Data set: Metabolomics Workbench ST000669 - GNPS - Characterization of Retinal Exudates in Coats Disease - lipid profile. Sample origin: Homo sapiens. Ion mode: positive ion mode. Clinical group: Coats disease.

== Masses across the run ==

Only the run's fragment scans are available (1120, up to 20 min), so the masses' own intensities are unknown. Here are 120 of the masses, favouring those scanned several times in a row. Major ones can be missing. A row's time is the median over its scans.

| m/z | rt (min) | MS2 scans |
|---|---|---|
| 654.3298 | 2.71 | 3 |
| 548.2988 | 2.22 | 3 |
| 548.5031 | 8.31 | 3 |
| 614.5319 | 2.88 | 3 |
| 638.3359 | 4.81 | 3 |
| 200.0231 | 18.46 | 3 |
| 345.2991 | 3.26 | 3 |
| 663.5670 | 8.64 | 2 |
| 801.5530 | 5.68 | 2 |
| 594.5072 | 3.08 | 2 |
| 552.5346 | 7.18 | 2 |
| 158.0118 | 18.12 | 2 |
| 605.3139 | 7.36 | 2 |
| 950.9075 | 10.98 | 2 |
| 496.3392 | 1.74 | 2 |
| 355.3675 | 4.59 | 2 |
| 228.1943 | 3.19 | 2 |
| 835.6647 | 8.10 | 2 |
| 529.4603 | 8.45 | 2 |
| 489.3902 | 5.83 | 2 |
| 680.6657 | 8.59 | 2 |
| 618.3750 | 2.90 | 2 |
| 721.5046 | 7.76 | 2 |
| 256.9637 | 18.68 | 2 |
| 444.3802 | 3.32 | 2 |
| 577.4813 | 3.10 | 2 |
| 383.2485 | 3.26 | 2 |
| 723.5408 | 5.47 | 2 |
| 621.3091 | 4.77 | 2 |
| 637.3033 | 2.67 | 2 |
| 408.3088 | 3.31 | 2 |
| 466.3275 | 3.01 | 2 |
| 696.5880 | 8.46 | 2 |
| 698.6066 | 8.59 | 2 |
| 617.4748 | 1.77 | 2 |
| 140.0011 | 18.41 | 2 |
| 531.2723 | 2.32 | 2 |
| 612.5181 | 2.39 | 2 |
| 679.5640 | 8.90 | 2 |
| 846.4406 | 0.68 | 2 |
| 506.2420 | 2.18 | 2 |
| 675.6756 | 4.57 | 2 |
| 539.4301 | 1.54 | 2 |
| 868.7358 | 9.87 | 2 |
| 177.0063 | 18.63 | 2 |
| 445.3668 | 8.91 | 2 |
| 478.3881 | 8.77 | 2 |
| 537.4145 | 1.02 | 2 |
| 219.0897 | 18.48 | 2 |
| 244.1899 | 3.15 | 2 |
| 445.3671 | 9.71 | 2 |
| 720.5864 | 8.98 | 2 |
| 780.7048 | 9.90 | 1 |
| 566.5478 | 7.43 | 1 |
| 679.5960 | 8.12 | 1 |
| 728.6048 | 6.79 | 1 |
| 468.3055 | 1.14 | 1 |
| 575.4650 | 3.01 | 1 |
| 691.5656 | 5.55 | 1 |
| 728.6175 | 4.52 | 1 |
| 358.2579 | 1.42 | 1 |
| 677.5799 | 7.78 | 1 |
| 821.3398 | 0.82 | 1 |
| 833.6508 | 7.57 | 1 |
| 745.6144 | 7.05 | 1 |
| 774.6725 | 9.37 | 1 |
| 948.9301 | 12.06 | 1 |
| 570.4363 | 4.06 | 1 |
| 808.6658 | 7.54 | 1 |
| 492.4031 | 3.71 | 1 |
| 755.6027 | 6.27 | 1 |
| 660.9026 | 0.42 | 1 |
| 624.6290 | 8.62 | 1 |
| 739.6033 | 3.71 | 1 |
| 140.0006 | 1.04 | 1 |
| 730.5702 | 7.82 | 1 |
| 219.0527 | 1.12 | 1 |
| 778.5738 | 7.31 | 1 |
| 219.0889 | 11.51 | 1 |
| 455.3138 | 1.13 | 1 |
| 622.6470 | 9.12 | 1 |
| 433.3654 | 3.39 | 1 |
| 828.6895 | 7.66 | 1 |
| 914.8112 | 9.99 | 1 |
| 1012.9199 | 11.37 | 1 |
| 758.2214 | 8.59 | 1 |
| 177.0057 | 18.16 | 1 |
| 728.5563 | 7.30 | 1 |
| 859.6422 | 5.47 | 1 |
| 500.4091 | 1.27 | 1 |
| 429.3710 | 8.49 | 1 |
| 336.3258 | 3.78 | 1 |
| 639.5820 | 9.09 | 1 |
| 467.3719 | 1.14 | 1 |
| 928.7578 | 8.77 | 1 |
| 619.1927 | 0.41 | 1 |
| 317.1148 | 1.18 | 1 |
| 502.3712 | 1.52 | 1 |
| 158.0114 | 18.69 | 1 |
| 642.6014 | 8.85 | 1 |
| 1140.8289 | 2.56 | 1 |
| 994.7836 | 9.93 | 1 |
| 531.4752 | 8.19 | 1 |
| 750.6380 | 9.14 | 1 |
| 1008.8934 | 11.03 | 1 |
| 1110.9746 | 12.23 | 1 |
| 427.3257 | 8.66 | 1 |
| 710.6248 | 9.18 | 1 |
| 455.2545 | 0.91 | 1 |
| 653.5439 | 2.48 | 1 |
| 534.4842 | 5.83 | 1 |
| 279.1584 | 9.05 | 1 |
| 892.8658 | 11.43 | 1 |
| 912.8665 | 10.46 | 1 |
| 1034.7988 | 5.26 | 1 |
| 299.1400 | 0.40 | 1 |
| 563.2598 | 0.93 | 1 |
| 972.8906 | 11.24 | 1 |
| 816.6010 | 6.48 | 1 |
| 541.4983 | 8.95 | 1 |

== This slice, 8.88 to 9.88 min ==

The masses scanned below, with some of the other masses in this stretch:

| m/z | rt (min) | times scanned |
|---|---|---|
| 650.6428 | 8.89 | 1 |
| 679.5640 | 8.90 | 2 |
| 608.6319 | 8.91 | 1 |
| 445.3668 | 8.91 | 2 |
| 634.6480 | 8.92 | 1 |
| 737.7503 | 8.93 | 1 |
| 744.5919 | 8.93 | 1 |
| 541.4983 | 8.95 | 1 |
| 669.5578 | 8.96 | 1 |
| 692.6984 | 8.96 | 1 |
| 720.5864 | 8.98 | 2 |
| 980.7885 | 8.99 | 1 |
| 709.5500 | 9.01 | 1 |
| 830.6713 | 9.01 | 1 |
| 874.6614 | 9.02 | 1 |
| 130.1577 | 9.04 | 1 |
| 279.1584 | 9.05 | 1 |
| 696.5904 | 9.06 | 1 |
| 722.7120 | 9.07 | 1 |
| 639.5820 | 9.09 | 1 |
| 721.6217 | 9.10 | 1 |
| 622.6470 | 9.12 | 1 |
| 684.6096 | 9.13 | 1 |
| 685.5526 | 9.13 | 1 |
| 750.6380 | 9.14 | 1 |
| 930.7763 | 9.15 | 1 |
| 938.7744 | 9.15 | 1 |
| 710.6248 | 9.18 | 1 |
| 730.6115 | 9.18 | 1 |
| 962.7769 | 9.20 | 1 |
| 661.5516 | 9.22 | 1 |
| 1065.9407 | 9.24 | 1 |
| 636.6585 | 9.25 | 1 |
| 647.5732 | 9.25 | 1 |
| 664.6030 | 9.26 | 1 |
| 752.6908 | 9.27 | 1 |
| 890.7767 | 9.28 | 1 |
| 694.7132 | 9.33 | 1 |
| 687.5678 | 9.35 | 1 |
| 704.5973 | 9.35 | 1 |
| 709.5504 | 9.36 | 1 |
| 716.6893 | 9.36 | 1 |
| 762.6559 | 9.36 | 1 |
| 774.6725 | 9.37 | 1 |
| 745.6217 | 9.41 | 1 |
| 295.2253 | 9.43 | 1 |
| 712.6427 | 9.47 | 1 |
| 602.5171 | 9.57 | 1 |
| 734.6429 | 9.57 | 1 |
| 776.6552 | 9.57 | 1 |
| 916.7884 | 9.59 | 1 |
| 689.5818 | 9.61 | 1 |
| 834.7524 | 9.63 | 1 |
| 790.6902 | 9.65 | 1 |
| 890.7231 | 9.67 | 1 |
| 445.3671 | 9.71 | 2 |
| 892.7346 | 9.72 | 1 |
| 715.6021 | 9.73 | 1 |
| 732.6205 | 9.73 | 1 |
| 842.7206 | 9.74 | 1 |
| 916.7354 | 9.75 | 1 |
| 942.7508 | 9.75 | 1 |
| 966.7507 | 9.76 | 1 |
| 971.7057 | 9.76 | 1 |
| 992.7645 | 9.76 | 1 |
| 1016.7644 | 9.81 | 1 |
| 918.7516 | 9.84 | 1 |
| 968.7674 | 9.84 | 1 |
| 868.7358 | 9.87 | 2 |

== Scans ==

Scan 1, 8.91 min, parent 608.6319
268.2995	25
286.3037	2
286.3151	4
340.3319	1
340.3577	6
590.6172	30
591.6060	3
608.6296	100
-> Likely formula C40H81NO2 ([M+H]+, ion C40H82NO2+).
Peaks: 268.2995 C18H38N+; 340.3577 C22H46NO+; 591.6060 C40H79O2+ (loss of NH3); 608.6296 C40H82NO2+ (precursor)

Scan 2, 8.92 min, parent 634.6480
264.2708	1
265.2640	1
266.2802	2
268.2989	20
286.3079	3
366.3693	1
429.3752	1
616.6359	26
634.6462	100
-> Likely formula C42H83NO2 ([M+H]+, ion C42H84NO2+).
Peaks: 268.2989 C18H38N+; 616.6359 C42H82NO+ (loss of H2O); 634.6462 C42H84NO2+ (precursor)

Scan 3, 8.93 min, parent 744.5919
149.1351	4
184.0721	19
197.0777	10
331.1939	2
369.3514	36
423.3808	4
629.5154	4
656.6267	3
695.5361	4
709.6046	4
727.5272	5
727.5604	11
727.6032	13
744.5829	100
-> ether phosphatidylcholine; PC O-34:2; C42H82NO7P; [M+H]+.
Peaks: 184.0721 C5H15NO4P+; 369.3514 C27H45+; 423.3808 C27H51O3+; 695.5361 C41H76O6P+; 727.5604 C42H80O7P+ (loss of NH3); 744.5829 C42H83NO7P+ (precursor)

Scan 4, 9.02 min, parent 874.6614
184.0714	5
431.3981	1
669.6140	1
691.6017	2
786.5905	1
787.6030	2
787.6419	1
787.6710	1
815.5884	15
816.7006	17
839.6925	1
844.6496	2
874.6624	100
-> Best ion formula, uncertain: C52H93NO7P+.
Peaks: 669.6140 C45H81O3+; 787.6030 C48H84O6P+ (loss of C4H9NO); 787.6710 C50H92O4P+ (loss of C2HNO3); 815.5884 C49H84O7P+ (loss of C3H9N); 874.6624 C52H93NO7P+ (precursor)

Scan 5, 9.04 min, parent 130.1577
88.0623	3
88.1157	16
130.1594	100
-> Best ion formula, uncertain: C8H20N+. A better scan would help confirm this.

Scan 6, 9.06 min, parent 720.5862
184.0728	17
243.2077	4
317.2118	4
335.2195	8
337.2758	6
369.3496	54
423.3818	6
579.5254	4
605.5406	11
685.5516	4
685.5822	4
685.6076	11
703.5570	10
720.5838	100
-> Mass differences fit NH3 to 703.5570.

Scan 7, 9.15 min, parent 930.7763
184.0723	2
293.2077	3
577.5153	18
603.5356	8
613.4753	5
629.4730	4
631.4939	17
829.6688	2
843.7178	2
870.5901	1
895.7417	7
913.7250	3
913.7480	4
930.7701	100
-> Best ion formula, uncertain: C57H104NO8+.
Peaks: 577.5153 C37H69O4+; 603.5356 C39H71O4+; 629.4730 C39H65O6+; 631.4939 C39H67O6+; 895.7417 C57H99O7+ (loss of H2O + NH3); 913.7480 C57H101O8+ (loss of NH3); 930.7701 C57H104NO8+ (precursor)

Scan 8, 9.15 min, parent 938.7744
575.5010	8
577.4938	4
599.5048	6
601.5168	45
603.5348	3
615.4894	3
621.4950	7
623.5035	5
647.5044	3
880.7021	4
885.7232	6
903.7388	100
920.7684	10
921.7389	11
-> Mass differences fit H2O to 920.7684, H2O + NH3 to 903.7388.

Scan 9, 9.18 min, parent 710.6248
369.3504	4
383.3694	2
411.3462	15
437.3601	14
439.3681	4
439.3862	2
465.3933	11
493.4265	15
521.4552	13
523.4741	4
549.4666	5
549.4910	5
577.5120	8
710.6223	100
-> The ion is best explained as C43H84NO6+.
Peaks: 369.3504 C27H45+; 383.3694 C28H47+; 411.3462 C25H47O4+; 437.3601 C27H49O4+; 465.3933 C29H53O4+; 493.4265 C31H57O4+; 521.4552 C33H61O4+; 523.4741 C33H63O4+; 710.6223 C43H84NO6+ (precursor)

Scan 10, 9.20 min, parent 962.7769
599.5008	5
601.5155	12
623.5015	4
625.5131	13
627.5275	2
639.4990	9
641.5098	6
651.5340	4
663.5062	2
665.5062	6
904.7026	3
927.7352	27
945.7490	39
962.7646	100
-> Best ion formula, uncertain: C61H104NO7+.
Peaks: 599.5008 C39H67O4+; 601.5155 C39H69O4+; 623.5015 C41H67O4+; 639.4990 C41H67O5+; 641.5098 C41H69O5+; 651.5340 C43H71O4+; 904.7026 C57H94NO7+ (loss of C4H10); 945.7490 C61H101O7+ (loss of NH3)

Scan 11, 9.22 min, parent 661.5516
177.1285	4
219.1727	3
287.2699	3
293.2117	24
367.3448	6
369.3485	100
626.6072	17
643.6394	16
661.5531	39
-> A weak lead: CE 18:4;O, C45H72O3, [M+H]+. A better scan would help confirm this.
Peaks: 293.2117 C18H29O3+; 369.3485 C27H45+; 661.5531 C45H73O3+ (precursor)

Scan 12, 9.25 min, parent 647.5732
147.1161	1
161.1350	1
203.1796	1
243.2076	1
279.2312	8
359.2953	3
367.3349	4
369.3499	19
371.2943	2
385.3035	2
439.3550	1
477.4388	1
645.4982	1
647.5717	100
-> A weak lead: CE 18:3, C45H74O2, [M+H]+.
Peaks: 147.1161 C11H15+; 203.1796 C15H23+; 279.2312 C18H31O2+; 359.2953 C24H39O2+; 367.3349 C27H43+; 369.3499 C27H45+; 371.2943 C25H39O2+; 439.3550 C30H47O2+; 647.5717 C45H75O2+ (precursor)

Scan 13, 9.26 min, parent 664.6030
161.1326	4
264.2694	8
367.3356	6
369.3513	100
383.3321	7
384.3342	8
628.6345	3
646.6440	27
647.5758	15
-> Elutes with scan 12, and together they fit one molecule, C45H74O2, as [M+H]+ there and [M+NH4]+ here. Fragments are those of a cholesteryl ester. Mass fits CE 18:3, C45H74O2, as [M+NH4]+.
Peaks: 264.2694 C18H34N+; 367.3356 C27H43+; 369.3513 C27H45+; 383.3321 C27H43O+; 647.5758 C45H75O2+ (loss of NH3)

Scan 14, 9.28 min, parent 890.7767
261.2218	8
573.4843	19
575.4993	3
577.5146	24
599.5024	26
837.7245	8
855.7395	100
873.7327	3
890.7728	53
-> Likely formula C55H100O7 ([M+NH4]+, ion C55H104NO7+). Class: Glycerolipids.
Peaks: 261.2218 C18H29O+; 573.4843 C37H65O4+; 577.5146 C37H69O4+; 855.7395 C55H99O6+ (loss of H2O + NH3); 890.7728 C55H104NO7+ (precursor)

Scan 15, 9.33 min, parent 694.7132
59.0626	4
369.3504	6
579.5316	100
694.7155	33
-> Reads as inorganic or metal-containing ion.

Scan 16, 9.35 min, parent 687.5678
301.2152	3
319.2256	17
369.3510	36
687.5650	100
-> A weak lead: CE 20:5;O, C47H74O3, [M+H]+. Another ion of the same compound would help confirm this.
Peaks: 301.2152 C20H29O2+; 319.2256 C20H31O3+; 369.3510 C27H45+; 687.5650 C47H75O3+ (precursor)

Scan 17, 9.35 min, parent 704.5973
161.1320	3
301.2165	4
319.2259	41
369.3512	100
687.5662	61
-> Elutes with scan 16, and together they fit one molecule, C47H74O3, as [M+H]+ there and [M+NH4]+ here. Likely the lipid CE 20:5;O (C47H74O3, [M+NH4]+).
Peaks: 301.2165 C20H29O2+; 319.2259 C20H31O3+; 369.3512 C27H45+; 687.5662 C47H75O3+ (loss of NH3)

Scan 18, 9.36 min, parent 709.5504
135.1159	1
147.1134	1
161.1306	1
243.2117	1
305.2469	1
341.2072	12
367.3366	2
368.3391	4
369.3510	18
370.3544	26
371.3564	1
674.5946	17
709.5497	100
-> Comes out with scan 17, and the two masses fit one molecule, C47H74O3, as [M+NH4]+ there and [M+Na]+ here. Likely the lipid CE 20:5;O (C47H74O3, [M+Na]+). Another ion of the same compound would help confirm this.
Peaks: 341.2072 C20H30NaO3+; 367.3366 C27H43+; 709.5497 C47H74NaO3+ (precursor)

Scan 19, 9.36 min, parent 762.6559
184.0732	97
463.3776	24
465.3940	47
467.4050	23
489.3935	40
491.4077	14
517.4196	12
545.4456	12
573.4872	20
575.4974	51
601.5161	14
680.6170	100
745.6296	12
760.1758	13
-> Level 4: C47H88NO6+.
Peaks: 463.3776 C29H51O4+; 465.3940 C29H53O4+; 489.3935 C31H53O4+; 491.4077 C31H55O4+; 545.4456 C34H59NO4+•; 573.4872 C37H65O4+; 601.5161 C39H69O4+; 680.6170 C42H82NO5+ (loss of C5H6O); 745.6296 C47H85O6+ (loss of NH3)

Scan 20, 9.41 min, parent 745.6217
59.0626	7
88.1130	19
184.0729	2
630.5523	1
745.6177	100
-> The ion is C49H81N2O3+. Another ion of the same compound would help confirm this.
Peaks: 88.1130 C5H14N+; 745.6177 C49H81N2O3+ (precursor)

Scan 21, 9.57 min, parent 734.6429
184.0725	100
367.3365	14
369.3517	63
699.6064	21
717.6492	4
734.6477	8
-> Mass differences fit H2O + NH3 to 699.6064. Ranked ion formulas (unconfirmed): C42H89NO6P+ 0.25.

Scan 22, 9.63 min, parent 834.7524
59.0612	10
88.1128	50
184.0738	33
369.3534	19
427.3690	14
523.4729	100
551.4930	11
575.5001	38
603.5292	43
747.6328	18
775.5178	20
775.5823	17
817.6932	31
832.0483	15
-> Precursor ion composition C52H100NO6+; no structure assigned.
Peaks: 88.1128 C5H14N+; 369.3534 C27H45+; 523.4729 C33H63O4+; 575.5001 C37H67O4+

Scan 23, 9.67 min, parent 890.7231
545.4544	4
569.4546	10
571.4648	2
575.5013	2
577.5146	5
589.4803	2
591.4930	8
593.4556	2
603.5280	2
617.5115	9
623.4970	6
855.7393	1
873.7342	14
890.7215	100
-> Lipid: TG 54:9 (C57H92O6, [M+NH4]+). Sum composition; the individual chains are not resolved.
Peaks: 545.4544 C35H61O4+; 569.4546 C37H61O4+; 575.5013 C37H67O4+; 577.5146 C37H69O4+; 589.4803 C37H65O5+; 593.4556 C39H61O4+; 617.5115 C39H69O5+; 890.7215 C57H96NO6+ (precursor)

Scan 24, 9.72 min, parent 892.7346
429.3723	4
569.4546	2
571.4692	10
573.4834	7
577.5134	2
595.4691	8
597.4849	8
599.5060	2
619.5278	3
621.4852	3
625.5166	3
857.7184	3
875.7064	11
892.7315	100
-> The ion is C57H98NO6+. Class: Glycerolipids.
Peaks: 429.3723 C29H49O2+; 569.4546 C37H61O4+; 571.4692 C37H63O4+; 573.4834 C37H65O4+; 595.4691 C39H63O4+; 597.4849 C39H65O4+; 619.5278 C39H71O5+; 621.4852 C41H65O4+; 625.5166 C41H69O4+; 857.7184 C57H95NO4+•; 875.7064 C57H95O6+ (loss of NH3); 892.7315 C57H98NO6+ (precursor)

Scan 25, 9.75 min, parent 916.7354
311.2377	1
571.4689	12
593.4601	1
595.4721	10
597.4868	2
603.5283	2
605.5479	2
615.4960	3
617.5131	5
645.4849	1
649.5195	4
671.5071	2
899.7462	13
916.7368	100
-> Lipid: TG 56:10 (C59H94O6, [M+NH4]+). Sum composition; the individual chains are not resolved.
Peaks: 311.2377 C22H31O+; 571.4689 C37H63O4+; 593.4601 C35H63NO6+•; 595.4721 C39H63O4+; 597.4868 C39H65O4+; 605.5479 C39H73O4+; 615.4960 C39H67O5+; 617.5131 C39H69O5+; 645.4849 C43H65O4+; 649.5195 C43H69O4+; 671.5071 C45H67O4+; 916.7368 C59H98NO6+ (precursor)

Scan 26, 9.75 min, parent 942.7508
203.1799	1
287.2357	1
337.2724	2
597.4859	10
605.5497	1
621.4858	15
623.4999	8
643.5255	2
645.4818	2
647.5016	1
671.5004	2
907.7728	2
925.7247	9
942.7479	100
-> Lipid: TG 58:11 (C61H96O6, [M+NH4]+).
Peaks: 203.1799 C15H23+; 287.2357 C20H31O+; 337.2724 C21H37O3+; 597.4859 C39H65O4+; 605.5497 C39H73O4+; 621.4858 C41H65O4+; 623.4999 C41H67O4+; 643.5255 C41H71O5+; 647.5016 C43H67O4+; 671.5004 C45H67O4+; 925.7247 C61H97O6+ (loss of NH3); 942.7479 C61H100NO6+ (precursor)

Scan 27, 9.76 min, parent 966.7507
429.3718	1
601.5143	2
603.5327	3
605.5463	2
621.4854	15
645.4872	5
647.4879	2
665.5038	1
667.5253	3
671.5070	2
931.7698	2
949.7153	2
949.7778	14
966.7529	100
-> Lipid: TG 60:13 (C63H96O6, [M+NH4]+). Only the total of carbons and double bonds is known.
Peaks: 429.3718 C29H49O2+; 601.5143 C39H69O4+; 603.5327 C39H71O4+; 605.5463 C39H73O4+; 621.4854 C41H65O4+; 645.4872 C43H65O4+; 647.4879 C42H65NO4+•; 667.5253 C43H71O5+; 671.5070 C45H67O4+; 966.7529 C63H100NO6+ (precursor)

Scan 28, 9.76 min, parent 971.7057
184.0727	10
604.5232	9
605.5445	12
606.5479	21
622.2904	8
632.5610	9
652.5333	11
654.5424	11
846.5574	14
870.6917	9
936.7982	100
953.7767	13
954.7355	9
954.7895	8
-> Appears at about the same time as scan 27, and the two masses fit one molecule, C63H96O6, as [M+NH4]+ there and [M+Na]+ here. That would make the ion C63H96NaO6+.

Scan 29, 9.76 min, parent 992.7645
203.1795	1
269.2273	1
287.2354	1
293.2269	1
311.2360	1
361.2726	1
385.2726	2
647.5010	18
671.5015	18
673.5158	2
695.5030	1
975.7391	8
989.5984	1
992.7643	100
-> Level 3: TG 62:14 | C65H98O6 | [M+NH4]+. Sum composition; the individual chains are not resolved.
Peaks: 203.1795 C15H23+; 269.2273 C20H29+; 287.2354 C20H31O+; 311.2360 C22H31O+; 361.2726 C23H37O3+; 385.2726 C25H37O3+; 647.5010 C43H67O4+; 671.5015 C45H67O4+; 673.5158 C45H69O4+; 695.5030 C47H67O4+; 975.7391 C65H99O6+ (loss of NH3); 992.7643 C65H102NO6+ (precursor)

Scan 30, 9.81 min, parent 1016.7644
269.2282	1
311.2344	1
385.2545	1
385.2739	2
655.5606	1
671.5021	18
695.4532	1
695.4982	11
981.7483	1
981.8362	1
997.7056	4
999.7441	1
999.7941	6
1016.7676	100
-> Likely formula C67H98O6 ([M+NH4]+, ion C67H102NO6+). Class: Glycerolipids.
Peaks: 311.2344 C22H31O+; 385.2545 C28H33O+; 385.2739 C25H37O3+; 655.5606 C43H75O4+; 671.5021 C45H67O4+; 695.4982 C47H67O4+; 999.7441 C67H99O6+ (loss of NH3); 1016.7676 C67H102NO6+ (precursor)

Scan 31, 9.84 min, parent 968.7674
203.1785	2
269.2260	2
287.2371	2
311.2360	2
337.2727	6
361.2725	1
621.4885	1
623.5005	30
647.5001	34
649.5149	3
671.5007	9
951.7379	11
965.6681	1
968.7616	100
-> [M+NH4]+ of TG 60:12, C63H98O6 (rule-based lipid annotation).
Peaks: 203.1785 C15H23+; 269.2260 C20H29+; 287.2371 C20H31O+; 311.2360 C22H31O+; 337.2727 C21H37O3+; 623.5005 C41H67O4+; 647.5001 C43H67O4+; 649.5149 C43H69O4+; 671.5007 C45H67O4+; 951.7379 C63H99O6+ (loss of NH3); 968.7616 C63H102NO6+ (precursor)

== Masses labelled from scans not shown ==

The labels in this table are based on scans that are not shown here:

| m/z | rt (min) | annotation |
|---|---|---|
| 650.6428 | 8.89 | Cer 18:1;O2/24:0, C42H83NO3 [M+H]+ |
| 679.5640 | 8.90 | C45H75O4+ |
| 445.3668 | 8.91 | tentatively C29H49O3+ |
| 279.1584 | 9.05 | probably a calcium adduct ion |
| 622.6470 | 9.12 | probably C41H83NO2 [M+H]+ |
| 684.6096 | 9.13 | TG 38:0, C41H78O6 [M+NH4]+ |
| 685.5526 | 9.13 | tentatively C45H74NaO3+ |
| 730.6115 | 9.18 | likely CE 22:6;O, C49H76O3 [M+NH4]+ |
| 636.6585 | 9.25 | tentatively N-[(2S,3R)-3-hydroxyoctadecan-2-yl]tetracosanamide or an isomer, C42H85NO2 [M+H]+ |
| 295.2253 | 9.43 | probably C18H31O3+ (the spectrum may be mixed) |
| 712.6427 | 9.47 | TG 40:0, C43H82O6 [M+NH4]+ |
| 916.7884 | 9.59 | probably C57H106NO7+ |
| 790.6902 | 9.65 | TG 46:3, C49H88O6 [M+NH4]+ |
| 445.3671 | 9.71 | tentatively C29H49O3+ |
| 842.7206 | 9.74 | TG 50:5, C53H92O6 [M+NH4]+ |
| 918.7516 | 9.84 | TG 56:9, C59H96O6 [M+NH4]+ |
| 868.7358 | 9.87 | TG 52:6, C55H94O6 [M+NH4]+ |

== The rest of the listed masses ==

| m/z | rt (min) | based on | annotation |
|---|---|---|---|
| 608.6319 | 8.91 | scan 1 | probably C40H81NO2 [M+H]+ |
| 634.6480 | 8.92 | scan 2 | probably C42H83NO2 [M+H]+ |
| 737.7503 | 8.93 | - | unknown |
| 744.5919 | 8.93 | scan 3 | PC O-34:2, C42H82NO7P [M+H]+ |
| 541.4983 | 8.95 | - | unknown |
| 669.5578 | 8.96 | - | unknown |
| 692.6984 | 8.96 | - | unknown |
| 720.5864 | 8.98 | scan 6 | unknown |
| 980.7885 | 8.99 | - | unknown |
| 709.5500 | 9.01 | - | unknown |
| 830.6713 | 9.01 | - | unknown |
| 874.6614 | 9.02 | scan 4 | tentatively C52H93NO7P+ |
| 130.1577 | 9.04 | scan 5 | tentatively C8H20N+ |
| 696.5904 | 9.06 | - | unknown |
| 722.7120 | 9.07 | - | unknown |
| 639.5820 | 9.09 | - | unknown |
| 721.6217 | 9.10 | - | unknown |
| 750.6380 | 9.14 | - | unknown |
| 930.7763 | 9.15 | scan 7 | tentatively C57H104NO8+ |
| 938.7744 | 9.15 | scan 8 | unknown |
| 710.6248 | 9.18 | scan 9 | C43H84NO6+ |
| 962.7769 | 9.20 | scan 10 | tentatively C61H104NO7+ |
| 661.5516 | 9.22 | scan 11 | tentatively CE 18:4;O, C45H72O3 [M+H]+ |
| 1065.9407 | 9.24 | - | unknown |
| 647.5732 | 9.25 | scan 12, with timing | probably [M+H]+ of the molecule that gives 664.6030 (CE 18:3) |
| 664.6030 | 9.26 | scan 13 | CE 18:3, C45H74O2 [M+NH4]+ |
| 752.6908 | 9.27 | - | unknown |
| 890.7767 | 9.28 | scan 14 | probably C55H100O7 [M+NH4]+ |
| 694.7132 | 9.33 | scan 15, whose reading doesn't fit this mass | unknown |
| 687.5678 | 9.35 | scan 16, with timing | probably [M+H]+ of the molecule that gives 704.5973 (likely CE 20:5;O) |
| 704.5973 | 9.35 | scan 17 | likely CE 20:5;O, C47H74O3 [M+NH4]+ |
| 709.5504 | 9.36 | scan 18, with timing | probably [M+Na]+ of the molecule that gives 704.5973 (likely CE 20:5;O) |
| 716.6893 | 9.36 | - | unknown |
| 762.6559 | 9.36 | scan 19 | C47H88NO6+ |
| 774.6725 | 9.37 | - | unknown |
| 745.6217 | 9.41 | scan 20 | probably C49H81N2O3+ |
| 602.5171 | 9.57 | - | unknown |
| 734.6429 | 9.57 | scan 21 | unknown |
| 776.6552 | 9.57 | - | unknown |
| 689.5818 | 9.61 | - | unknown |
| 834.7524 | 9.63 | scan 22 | C52H100NO6+ |
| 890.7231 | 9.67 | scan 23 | TG 54:9, C57H92O6 [M+NH4]+ |
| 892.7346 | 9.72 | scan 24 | C57H98NO6+ |
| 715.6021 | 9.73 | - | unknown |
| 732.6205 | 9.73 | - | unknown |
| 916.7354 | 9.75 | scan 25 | TG 56:10, C59H94O6 [M+NH4]+ |
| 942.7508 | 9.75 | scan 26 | TG 58:11, C61H96O6 [M+NH4]+ |
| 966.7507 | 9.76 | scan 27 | TG 60:13, C63H96O6 [M+NH4]+ |
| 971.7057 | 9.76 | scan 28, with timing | probably [M+Na]+ of the molecule that gives 966.7507 (TG 60:13) |
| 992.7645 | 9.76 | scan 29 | TG 62:14, C65H98O6 [M+NH4]+ |
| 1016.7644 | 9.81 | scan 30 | probably C67H98O6 [M+NH4]+ |
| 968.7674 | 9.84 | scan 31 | TG 60:12, C63H98O6 [M+NH4]+ |

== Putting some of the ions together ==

- At 9.26 min, 2 masses probably come from one molecule, CE 18:3 (C45H74O2): 664.6030 [M+NH4]+ and 647.5732 [M+H]+.
- At 9.35 min, 3 masses probably come from one molecule, likely CE 20:5;O (C47H74O3): 704.5973 [M+NH4]+, 687.5678 [M+H]+ and 709.5504 [M+Na]+.
- At 9.76 min, 2 masses probably come from one molecule, TG 60:13 (C63H96O6): 966.7507 [M+NH4]+ and 971.7057 [M+Na]+.